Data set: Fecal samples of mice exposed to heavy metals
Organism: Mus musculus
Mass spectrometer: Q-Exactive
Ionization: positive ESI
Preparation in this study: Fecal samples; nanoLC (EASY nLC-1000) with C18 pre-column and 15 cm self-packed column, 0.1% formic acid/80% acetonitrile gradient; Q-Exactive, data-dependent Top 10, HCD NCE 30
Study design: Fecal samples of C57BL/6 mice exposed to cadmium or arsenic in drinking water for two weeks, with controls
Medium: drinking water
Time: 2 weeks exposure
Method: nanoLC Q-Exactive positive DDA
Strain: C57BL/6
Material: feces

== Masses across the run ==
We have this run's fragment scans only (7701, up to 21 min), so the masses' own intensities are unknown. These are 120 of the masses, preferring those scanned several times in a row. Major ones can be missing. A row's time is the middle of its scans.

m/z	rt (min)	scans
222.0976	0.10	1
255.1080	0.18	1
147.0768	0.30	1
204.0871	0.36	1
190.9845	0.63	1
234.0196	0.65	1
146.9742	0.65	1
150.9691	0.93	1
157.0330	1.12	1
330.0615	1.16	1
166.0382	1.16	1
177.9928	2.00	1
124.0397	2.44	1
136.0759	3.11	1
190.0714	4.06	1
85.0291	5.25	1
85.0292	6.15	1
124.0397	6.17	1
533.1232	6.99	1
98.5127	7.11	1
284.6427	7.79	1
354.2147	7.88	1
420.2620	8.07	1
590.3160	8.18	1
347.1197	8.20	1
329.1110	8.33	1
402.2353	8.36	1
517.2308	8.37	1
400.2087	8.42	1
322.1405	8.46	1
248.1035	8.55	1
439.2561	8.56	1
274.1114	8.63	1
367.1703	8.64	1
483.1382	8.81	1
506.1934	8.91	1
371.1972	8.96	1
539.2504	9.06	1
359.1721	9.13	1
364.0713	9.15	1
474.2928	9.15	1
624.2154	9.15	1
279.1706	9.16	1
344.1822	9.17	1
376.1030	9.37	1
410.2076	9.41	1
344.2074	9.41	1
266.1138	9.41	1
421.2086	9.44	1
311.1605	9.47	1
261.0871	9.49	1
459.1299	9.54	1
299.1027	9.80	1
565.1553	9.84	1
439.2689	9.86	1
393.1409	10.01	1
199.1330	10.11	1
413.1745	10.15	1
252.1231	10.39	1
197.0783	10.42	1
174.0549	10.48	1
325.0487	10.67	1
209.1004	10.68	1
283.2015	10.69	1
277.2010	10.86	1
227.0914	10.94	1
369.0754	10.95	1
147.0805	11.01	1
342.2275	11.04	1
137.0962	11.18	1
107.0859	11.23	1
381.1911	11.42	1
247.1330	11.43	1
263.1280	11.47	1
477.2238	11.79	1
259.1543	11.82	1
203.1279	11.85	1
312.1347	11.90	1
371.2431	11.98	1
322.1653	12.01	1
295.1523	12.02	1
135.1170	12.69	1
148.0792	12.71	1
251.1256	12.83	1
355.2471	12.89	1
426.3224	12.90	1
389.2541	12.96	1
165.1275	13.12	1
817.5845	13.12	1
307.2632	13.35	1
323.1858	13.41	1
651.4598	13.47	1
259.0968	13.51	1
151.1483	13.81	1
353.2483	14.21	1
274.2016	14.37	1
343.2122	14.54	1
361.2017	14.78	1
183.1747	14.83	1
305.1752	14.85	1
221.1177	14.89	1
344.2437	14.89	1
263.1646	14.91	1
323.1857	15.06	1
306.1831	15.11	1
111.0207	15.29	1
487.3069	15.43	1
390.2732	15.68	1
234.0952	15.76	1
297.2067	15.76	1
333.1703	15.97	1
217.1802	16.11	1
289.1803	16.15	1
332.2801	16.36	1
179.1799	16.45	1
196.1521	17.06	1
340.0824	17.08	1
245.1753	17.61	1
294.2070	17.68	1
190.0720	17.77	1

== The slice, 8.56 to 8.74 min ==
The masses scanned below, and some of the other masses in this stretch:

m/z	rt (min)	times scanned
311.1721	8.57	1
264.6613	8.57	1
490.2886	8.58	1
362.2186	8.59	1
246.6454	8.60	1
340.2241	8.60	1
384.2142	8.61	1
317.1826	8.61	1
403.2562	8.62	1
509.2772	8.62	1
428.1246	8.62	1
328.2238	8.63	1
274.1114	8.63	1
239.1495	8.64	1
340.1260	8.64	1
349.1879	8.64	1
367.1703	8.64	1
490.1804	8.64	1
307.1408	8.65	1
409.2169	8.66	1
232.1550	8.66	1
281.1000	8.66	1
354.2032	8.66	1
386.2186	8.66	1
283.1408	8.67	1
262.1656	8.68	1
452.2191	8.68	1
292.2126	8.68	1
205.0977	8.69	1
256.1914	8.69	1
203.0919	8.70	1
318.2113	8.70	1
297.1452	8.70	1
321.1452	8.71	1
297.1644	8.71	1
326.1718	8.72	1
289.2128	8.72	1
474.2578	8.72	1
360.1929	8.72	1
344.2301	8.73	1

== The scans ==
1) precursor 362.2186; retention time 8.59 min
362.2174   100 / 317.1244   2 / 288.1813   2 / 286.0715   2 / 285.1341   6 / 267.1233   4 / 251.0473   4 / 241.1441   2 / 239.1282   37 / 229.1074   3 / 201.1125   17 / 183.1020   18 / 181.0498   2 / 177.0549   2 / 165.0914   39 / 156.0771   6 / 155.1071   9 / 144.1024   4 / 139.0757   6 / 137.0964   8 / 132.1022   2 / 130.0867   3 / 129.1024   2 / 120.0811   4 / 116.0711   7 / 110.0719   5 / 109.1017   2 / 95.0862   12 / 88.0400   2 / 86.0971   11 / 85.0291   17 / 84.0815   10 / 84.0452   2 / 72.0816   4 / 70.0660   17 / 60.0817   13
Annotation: Likely the lipid CAR 10:1;O3 (C17H31NO7, [M+H]+). Confidence 0.87.
Fragment ions: 60.0817 = C3H10N+ | 70.0660 = C4H8N+ | 72.0816 = C4H10N+ | 84.0452 = C4H6NO+ | 84.0815 = C5H10N+ | 85.0291 = C4H5O2+ | 86.0971 = C5H12N+ | 88.0400 = C3H6NO2+ | 95.0862 = C7H11+ | 109.1017 = C8H13+ | 116.0711 = C5H10NO2+ | 120.0811 = C8H10N+ | 130.0867 = C6H12NO2+ | 132.1022 = C6H14NO2+ | 137.0964 = C9H13O+ | 139.0757 = C8H11O2+ | 144.1024 = C7H14NO2+ | 155.1071 = C9H15O2+ | 165.0914 = C10H13O2+ | 177.0549 = C10H9O3+ | 181.0498 = C9H9O4+ | 183.1020 = C10H15O3+ | 201.1125 = C10H17O4+ | 229.1074 = C11H17O5+ | 241.1441 = C13H21O4+ | 267.1233 = C14H19O5+ | 285.1341 = C14H21O6+ | 288.1813 = C14H26NO5+ (C3H6O2 lost) | 362.2174 = C17H32NO7+ (precursor)

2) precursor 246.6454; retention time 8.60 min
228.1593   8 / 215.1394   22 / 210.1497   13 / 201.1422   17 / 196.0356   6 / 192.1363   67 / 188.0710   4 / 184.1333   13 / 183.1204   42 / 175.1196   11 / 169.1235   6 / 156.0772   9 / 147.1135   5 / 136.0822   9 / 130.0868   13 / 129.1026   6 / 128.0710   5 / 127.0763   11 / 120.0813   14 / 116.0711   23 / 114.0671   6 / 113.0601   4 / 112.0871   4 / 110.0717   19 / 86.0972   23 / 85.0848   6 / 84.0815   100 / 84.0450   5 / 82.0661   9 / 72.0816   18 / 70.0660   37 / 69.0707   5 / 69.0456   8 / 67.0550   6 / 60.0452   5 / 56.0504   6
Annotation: Unassigned.

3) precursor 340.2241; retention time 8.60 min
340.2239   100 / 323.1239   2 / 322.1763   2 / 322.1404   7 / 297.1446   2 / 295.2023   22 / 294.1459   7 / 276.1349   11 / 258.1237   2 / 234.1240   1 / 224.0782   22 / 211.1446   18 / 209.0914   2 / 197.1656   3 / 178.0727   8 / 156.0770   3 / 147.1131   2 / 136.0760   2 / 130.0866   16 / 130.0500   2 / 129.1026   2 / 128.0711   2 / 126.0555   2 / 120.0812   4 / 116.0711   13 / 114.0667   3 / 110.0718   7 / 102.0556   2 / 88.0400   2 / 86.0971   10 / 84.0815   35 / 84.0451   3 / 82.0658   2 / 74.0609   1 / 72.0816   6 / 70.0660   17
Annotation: Losses from the precursor: CH3NO to 295.2023. Fragments with one fitting formula: 156.0770 C6H10N3O2+, 147.1131 C6H15N2O2+, 120.0812 C8H10N+, 116.0711 C5H10NO2+, 114.0667 C4H8N3O+, 110.0718 C5H8N3+, 102.0556 C4H8NO2+, 88.0400 C3H6NO2+, 86.0971 C5H12N+, 84.0815 C5H10N+, 84.0451 C4H6NO+, 72.0816 C4H10N+, 70.0660 C4H8N+.

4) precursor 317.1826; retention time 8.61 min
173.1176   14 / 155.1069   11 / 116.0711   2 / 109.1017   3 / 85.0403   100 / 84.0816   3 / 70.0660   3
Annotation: Best ion formula, uncertain: C13H25N4O5+. This spectrum alone may not be enough to confirm it. Confidence 0.56.
Possible structures for C13H24N4O5 [M+H]+ (probability): 11% CC(=O)NC(C)C(=O)NCC(=O)NC(CCCCN)C(=O)O (in silico) | 89% none of these
Fragment ions: 85.0403 = C3H5N2O+ | 155.1069 = C9H15O2+ | 173.1176 = C9H17O3+

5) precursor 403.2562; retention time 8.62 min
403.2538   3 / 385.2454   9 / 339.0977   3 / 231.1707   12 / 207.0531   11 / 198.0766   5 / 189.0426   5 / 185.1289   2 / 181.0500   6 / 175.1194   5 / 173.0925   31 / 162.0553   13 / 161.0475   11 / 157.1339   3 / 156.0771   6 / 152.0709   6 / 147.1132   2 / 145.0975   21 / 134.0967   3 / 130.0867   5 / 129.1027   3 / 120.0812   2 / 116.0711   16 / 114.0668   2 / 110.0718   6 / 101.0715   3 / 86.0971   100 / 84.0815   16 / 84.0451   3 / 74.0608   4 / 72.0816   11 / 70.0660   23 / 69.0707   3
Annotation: Best ion formula, uncertain: C18H35N4O6+. Confidence 0.59.
Fragment ions: 70.0660 = C4H8N+ | 72.0816 = C4H10N+ | 74.0608 = C3H8NO+ | 84.0815 = C5H10N+ | 86.0971 = C5H12N+ | 110.0718 = C5H8N3+ | 116.0711 = C5H10NO2+ | 130.0867 = C6H12NO2+ | 145.0975 = C6H13N2O2+ | 152.0709 = C8H10NO2+ | 156.0771 = C6H10N3O2+ | 161.0475 = C7H5N4O+ | 162.0553 = C9H8NO2+ | 173.0925 = C7H13N2O3+ | 175.1194 = C6H15N4O2+ | 181.0500 = C9H9O4+ | 198.0766 = C9H12NO4+ | 207.0531 = C8H7N4O3+ | 231.1707 = C11H23N2O3+ | 385.2454 = C18H33N4O5+ (H2O lost) | 403.2538 = C18H35N4O6+ (precursor)

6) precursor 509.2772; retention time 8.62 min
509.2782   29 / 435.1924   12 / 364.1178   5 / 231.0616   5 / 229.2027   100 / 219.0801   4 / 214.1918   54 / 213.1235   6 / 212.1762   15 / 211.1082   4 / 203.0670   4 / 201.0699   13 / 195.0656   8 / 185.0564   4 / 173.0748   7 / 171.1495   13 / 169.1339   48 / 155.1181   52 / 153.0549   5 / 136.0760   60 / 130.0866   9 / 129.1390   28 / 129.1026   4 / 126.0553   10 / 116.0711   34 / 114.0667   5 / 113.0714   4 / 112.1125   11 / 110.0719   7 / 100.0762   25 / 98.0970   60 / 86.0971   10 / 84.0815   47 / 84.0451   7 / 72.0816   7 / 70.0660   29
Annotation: Likely formula C28H36N4O5 ([M+H]+, ion C28H37N4O5+). This scan alone may not settle the call. Confidence 0.88.
Fragment ions: 70.0660 = C4H8N+ | 72.0816 = C4H10N+ | 84.0451 = C4H6NO+ | 84.0815 = C5H10N+ | 86.0971 = C5H12N+ | 98.0970 = C6H12N+ | 100.0762 = C5H10NO+ | 110.0719 = C5H8N3+ | 112.1125 = C7H14N+ | 114.0667 = C4H8N3O+ | 116.0711 = C5H10NO2+ | 126.0553 = C6H8NO2+ | 129.1026 = C6H13N2O+ | 129.1390 = C7H17N2+ | 130.0866 = C6H12NO2+ | 136.0760 = C8H10NO+ | 153.0549 = C8H9O3+ | 155.1181 = C8H15N2O+ | 169.1339 = C9H17N2O+ | 171.1495 = C9H19N2O+ | 195.0656 = C10H11O4+ | 201.0699 = C16H9+ | 211.1082 = C10H15N2O3+ | 212.1762 = C11H22N3O+ | 213.1235 = C10H17N2O3+ | 214.1918 = C11H24N3O+ | 229.2027 = C11H25N4O+ | 435.1924 = C25H27N2O5+ (C3H10N2 lost) | 509.2782 = C28H37N4O5+ (precursor)

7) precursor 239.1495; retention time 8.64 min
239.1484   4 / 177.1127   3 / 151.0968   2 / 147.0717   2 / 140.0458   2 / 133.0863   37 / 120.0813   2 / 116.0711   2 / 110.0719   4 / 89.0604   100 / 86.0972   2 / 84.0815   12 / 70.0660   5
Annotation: Fragments with one fitting formula: 89.0604 C4H9O2+, 84.0815 C5H10N+.

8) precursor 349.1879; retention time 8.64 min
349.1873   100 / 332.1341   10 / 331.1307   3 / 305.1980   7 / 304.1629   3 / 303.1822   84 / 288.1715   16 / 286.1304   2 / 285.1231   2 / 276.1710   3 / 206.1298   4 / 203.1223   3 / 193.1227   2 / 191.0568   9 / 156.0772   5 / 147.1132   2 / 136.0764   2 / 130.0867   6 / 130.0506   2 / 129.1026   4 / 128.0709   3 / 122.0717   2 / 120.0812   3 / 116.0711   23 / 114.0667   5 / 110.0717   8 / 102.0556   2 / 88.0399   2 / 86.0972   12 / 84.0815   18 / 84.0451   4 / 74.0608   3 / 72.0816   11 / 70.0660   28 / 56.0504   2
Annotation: Candidate ion formulas, none certain: C17H25N4O4+, score 0.67. If right, neutral C17H24N4O4, [M+H]+. Assuming C17H25N4O4+: assigned product ions: 305.1980 C16H25N4O2+, 303.1822 C16H23N4O2+, 288.1715 C16H22N3O2+, 206.1298 C11H16N3O+, 191.0568 C8H7N4O2+, 156.0772 C6H10N3O2+, 130.0867 C6H12NO2+, 129.1026 C6H13N2O+, 116.0711 C5H10NO2+, 114.0667 C4H8N3O+, 110.0717 C5H8N3+, 86.0972 C5H12N+, 84.0815 C5H10N+, 84.0451 C4H6NO+, 72.0816 C4H10N+, 70.0660 C4H8N+. Losses from the precursor: CH2O2 to 303.1822.

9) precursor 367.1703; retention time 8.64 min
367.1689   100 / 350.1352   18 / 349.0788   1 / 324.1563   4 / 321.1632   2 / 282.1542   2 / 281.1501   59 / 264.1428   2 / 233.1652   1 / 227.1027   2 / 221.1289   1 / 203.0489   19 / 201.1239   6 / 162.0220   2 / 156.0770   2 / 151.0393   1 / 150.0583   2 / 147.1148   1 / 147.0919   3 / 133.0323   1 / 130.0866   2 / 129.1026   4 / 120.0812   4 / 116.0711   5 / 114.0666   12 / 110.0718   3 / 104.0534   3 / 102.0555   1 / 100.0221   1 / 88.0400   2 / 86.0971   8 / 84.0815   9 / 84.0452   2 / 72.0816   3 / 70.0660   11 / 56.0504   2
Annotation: Fragments with one fitting formula: 120.0812 C8H10N+, 116.0711 C5H10NO2+, 114.0666 C4H8N3O+, 86.0971 C5H12N+, 84.0815 C5H10N+, 70.0660 C4H8N+.

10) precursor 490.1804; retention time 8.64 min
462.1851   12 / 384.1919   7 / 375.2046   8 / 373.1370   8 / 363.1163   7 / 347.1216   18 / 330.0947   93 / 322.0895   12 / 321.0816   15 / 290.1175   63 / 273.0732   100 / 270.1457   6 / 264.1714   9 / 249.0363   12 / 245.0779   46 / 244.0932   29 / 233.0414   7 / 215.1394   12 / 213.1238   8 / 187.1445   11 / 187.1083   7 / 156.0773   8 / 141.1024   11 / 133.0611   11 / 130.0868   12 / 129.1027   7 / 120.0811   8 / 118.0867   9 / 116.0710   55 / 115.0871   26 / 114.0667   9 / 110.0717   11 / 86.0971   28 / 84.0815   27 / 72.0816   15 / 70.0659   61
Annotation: Losses from the precursor: CO to 462.1851. Fragments with one fitting formula: 156.0773 C6H10N3O2+, 120.0811 C8H10N+, 118.0867 C5H12NO2+, 116.0710 C5H10NO2+, 115.0871 C5H11N2O+, 114.0667 C4H8N3O+, 110.0717 C5H8N3+, 86.0971 C5H12N+, 84.0815 C5H10N+, 72.0816 C4H10N+, 70.0659 C4H8N+.

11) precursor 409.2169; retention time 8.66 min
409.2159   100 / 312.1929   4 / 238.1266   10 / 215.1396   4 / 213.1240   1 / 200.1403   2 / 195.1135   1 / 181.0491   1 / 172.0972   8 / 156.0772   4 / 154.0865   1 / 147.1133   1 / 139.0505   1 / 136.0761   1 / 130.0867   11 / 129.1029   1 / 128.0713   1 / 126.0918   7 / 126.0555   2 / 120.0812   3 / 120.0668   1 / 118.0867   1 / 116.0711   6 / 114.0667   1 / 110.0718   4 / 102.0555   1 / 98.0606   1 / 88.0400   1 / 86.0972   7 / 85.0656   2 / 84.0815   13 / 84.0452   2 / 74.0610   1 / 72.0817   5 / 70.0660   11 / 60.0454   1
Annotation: Best ion formula, uncertain: C20H30N3O6+. The selected precursor is its M+1 isotope peak. Confidence 0.57.

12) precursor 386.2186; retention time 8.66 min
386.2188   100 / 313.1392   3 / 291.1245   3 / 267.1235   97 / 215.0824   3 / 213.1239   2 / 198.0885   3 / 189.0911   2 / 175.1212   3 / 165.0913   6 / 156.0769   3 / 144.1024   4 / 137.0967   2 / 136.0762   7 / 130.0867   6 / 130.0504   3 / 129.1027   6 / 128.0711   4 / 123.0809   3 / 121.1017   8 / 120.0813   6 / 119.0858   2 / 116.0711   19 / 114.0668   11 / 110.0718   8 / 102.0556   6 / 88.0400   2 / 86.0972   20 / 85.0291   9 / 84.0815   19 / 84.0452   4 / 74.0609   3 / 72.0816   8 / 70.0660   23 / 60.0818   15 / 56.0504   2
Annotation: Best ion formula, uncertain: C19H32NO7+. Confidence 0.57.
Fragment ions: 60.0818 = C3H10N+ | 70.0660 = C4H8N+ | 72.0816 = C4H10N+ | 84.0452 = C4H6NO+ | 84.0815 = C5H10N+ | 85.0291 = C4H5O2+ | 86.0972 = C5H12N+ | 102.0556 = C4H8NO2+ | 116.0711 = C5H10NO2+ | 120.0813 = C8H10N+ | 121.1017 = C9H13+ | 128.0711 = C6H10NO2+ | 130.0867 = C6H12NO2+ | 136.0762 = C8H10NO+ | 165.0913 = C10H13O2+ | 267.1235 = C14H19O5+ | 386.2188 = C19H32NO7+ (precursor)

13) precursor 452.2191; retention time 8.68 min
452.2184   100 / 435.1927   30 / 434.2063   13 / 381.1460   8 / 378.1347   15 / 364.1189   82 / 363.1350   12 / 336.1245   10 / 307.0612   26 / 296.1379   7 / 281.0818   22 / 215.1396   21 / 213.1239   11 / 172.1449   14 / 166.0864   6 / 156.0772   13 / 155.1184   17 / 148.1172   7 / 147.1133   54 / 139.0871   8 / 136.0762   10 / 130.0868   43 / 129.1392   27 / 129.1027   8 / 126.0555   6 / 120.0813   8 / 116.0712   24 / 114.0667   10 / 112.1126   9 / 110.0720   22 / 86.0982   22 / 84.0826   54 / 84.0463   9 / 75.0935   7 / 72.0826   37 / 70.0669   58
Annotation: Best ion formula, uncertain: C25H30N3O5+. This ion alone may not settle the call. Confidence 0.61.
Fragment ions: 110.0720 = C5H8N3+ | 112.1126 = C7H14N+ | 114.0667 = C4H8N3O+ | 116.0712 = C5H10NO2+ | 120.0813 = C8H10N+ | 126.0555 = C6H8NO2+ | 129.1027 = C6H13N2O+ | 129.1392 = C7H17N2+ | 130.0868 = C6H12NO2+ | 136.0762 = C8H10NO+ | 139.0871 = C7H11N2O+ | 147.1133 = C6H15N2O2+ | 155.1184 = C8H15N2O+ | 156.0772 = C6H10N3O2+ | 166.0864 = C9H12NO2+ | 172.1449 = C8H18N3O+ | 213.1239 = C10H17N2O3+ | 215.1396 = C10H19N2O3+ | 281.0818 = C17H13O4+ | 307.0612 = C18H11O5+ | 336.1245 = C20H18NO4+ | 363.1350 = C21H19N2O4+ (C4H11NO lost) | 364.1189 = C21H18NO5+ (C4H12N2 lost) | 378.1347 = C22H20NO5+ (C3H10N2 lost) | 381.1460 = C21H21N2O5+ (C4H9N lost) | 435.1927 = C25H27N2O5+ (NH3 lost) | 452.2184 = C25H30N3O5+ (precursor)

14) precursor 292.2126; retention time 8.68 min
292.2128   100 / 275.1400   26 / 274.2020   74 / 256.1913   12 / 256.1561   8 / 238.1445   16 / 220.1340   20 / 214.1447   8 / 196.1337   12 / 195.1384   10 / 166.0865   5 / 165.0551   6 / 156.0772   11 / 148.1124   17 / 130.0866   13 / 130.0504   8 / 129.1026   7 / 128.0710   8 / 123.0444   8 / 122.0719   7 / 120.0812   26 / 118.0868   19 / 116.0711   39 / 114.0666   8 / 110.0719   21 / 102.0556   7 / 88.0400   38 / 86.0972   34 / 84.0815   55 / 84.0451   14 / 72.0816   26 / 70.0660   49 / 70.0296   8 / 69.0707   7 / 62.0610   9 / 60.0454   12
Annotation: Likely formula C14H29NO5 ([M+H]+, ion C14H30NO5+). Confidence 0.81.
Fragment ions: 60.0454 = C2H6NO+ | 62.0610 = C2H8NO+ | 69.0707 = C5H9+ | 70.0296 = C3H4NO+ | 70.0660 = C4H8N+ | 72.0816 = C4H10N+ | 84.0451 = C4H6NO+ | 84.0815 = C5H10N+ | 86.0972 = C5H12N+ | 88.0400 = C3H6NO2+ | 102.0556 = C4H8NO2+ | 116.0711 = C5H10NO2+ | 118.0868 = C5H12NO2+ | 120.0812 = C8H10N+ | 123.0444 = C7H7O2+ | 128.0710 = C6H10NO2+ | 130.0504 = C5H8NO3+ | 130.0866 = C6H12NO2+ | 148.1124 = C10H14N+ | 195.1384 = C12H19O2+ | 196.1337 = C11H18NO2+ | 214.1447 = C11H20NO3+ | 256.1913 = C14H26NO3+ (2 H2O lost) | 274.2020 = C14H28NO4+ (H2O lost) | 292.2128 = C14H30NO5+ (precursor)

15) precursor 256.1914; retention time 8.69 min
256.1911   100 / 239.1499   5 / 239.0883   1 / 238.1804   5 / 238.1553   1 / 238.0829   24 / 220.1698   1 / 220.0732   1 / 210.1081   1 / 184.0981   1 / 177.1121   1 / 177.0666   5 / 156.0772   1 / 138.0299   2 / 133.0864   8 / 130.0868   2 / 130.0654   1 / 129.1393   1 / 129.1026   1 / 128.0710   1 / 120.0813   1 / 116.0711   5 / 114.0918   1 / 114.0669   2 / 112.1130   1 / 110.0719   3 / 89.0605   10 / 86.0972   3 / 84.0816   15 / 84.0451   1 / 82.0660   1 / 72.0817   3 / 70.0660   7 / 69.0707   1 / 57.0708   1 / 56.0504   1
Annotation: Best ion formula, uncertain: C14H26NO3+. Confidence 0.76.
Fragment ions: 69.0707 = C5H9+ | 70.0660 = C4H8N+ | 72.0817 = C4H10N+ | 82.0660 = C5H8N+ | 84.0451 = C4H6NO+ | 84.0816 = C5H10N+ | 86.0972 = C5H12N+ | 112.1130 = C7H14N+ | 114.0918 = C6H12NO+ | 116.0711 = C5H10NO2+ | 120.0813 = C8H10N+ | 130.0868 = C6H12NO2+ | 220.1698 = C14H22NO+ (2 H2O lost) | 238.1804 = C14H24NO2+ (H2O lost) | 256.1911 = C14H26NO3+ (precursor)

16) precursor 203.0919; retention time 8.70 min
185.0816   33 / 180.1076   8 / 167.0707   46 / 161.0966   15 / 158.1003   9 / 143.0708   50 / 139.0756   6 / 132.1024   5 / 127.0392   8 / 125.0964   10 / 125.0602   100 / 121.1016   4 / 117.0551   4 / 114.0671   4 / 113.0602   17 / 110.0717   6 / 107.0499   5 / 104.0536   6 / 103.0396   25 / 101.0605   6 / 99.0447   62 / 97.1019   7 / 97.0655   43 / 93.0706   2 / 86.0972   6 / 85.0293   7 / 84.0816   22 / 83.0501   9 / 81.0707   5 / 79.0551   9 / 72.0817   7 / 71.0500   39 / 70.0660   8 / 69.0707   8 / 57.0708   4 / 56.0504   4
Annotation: Precursor ion composition C9H15O5+; no structure assigned.
Fragment ions: 69.0707 = C5H9+ | 71.0500 = C4H7O+ | 79.0551 = C6H7+ | 81.0707 = C6H9+ | 83.0501 = C5H7O+ | 85.0293 = C4H5O2+ | 97.0655 = C6H9O+ | 97.1019 = C7H13+ | 99.0447 = C5H7O2+ | 101.0605 = C5H9O2+ | 103.0396 = C4H7O3+ | 107.0499 = C7H7O+ | 113.0602 = C6H9O2+ (C3H6O3 lost) | 117.0551 = C5H9O3+ (C4H6O2 lost) | 125.0602 = C7H9O2+ (C2H6O3 lost) | 125.0964 = C8H13O+ (CH2O4 lost) | 127.0392 = C6H7O3+ (C3H8O2 lost) | 139.0756 = C8H11O2+ (CH2O2 + H2O lost) | 143.0708 = C7H11O3+ (C2H4O2 lost) | 167.0707 = C9H11O3+ (2 H2O lost) | 185.0816 = C9H13O4+ (H2O lost)

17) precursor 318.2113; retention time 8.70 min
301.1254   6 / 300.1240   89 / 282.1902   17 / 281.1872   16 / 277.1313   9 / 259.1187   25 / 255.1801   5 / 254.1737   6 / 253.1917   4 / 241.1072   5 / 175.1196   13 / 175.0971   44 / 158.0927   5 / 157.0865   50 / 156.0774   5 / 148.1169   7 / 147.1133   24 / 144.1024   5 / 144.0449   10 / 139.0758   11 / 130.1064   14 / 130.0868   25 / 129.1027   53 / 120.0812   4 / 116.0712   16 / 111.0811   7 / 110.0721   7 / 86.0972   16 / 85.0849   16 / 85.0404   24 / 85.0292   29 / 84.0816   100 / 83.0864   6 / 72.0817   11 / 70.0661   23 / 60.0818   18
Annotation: Likely formula C15H28N2O5 ([M+H]+, ion C15H29N2O5+). The selected precursor is its M+1 isotope peak. Confidence 0.79.

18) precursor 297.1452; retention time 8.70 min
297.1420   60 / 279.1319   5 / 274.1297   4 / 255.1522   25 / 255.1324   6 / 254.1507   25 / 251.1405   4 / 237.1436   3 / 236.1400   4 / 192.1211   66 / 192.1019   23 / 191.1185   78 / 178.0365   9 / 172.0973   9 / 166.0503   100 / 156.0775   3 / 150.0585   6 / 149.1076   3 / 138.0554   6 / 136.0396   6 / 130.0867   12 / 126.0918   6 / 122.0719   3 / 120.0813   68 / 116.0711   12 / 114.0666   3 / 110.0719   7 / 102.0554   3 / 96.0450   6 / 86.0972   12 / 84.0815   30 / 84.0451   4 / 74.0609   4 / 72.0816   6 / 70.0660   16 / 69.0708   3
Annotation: Candidate ion formulas, none certain: C14H21N2O5+, score 0.86. If right, neutral C14H20N2O5, [M+H]+. Assuming C14H21N2O5+: fragment formulas: 251.1405 C13H19N2O3+, 192.1019 C11H14NO2+, 191.1185 C11H15N2O+, 172.0973 C8H14NO3+, 166.0503 C8H8NO3+, 138.0554 C7H8NO2+, 136.0396 C7H6NO2+, 130.0867 C6H12NO2+, 126.0918 C7H12NO+, 120.0813 C8H10N+, 116.0711 C5H10NO2+, 96.0450 C5H6NO+, 86.0972 C5H12N+, 84.0815 C5H10N+, 72.0816 C4H10N+, 70.0660 C4H8N+.

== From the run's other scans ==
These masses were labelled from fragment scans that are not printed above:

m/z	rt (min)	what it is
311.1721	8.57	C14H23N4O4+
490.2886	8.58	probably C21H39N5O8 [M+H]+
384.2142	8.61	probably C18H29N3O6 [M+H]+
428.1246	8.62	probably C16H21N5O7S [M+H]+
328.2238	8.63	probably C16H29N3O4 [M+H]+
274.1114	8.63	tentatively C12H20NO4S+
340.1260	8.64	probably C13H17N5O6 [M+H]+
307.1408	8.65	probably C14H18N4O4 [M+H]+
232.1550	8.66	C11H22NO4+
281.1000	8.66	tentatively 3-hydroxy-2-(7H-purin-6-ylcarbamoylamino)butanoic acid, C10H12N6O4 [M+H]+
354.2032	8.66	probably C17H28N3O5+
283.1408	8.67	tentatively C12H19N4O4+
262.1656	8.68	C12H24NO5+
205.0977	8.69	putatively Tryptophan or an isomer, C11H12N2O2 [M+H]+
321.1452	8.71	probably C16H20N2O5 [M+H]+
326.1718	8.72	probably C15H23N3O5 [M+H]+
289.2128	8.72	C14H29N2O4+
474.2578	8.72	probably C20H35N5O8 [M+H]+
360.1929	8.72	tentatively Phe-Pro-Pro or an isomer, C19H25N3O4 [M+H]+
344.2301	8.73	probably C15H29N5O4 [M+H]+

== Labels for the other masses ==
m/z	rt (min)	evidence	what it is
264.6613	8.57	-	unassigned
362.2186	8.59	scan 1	likely CAR 10:1;O3, C17H31NO7 [M+H]+
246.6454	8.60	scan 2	unassigned
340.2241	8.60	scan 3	unassigned
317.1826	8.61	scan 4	tentatively C13H25N4O5+
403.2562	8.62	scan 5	tentatively C18H35N4O6+
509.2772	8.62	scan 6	probably C28H36N4O5 [M+H]+
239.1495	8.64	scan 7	unassigned
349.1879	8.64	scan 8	unassigned
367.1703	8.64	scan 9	unassigned
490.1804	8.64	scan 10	unassigned
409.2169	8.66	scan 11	perhaps an isotope peak of C20H30N3O6+
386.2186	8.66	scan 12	tentatively C19H32NO7+
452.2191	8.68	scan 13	tentatively C25H30N3O5+
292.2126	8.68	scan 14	probably C14H29NO5 [M+H]+
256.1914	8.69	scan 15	tentatively C14H26NO3+
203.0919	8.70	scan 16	C9H15O5+
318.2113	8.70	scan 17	perhaps an isotope peak of C15H29N2O5+
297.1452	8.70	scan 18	unassigned
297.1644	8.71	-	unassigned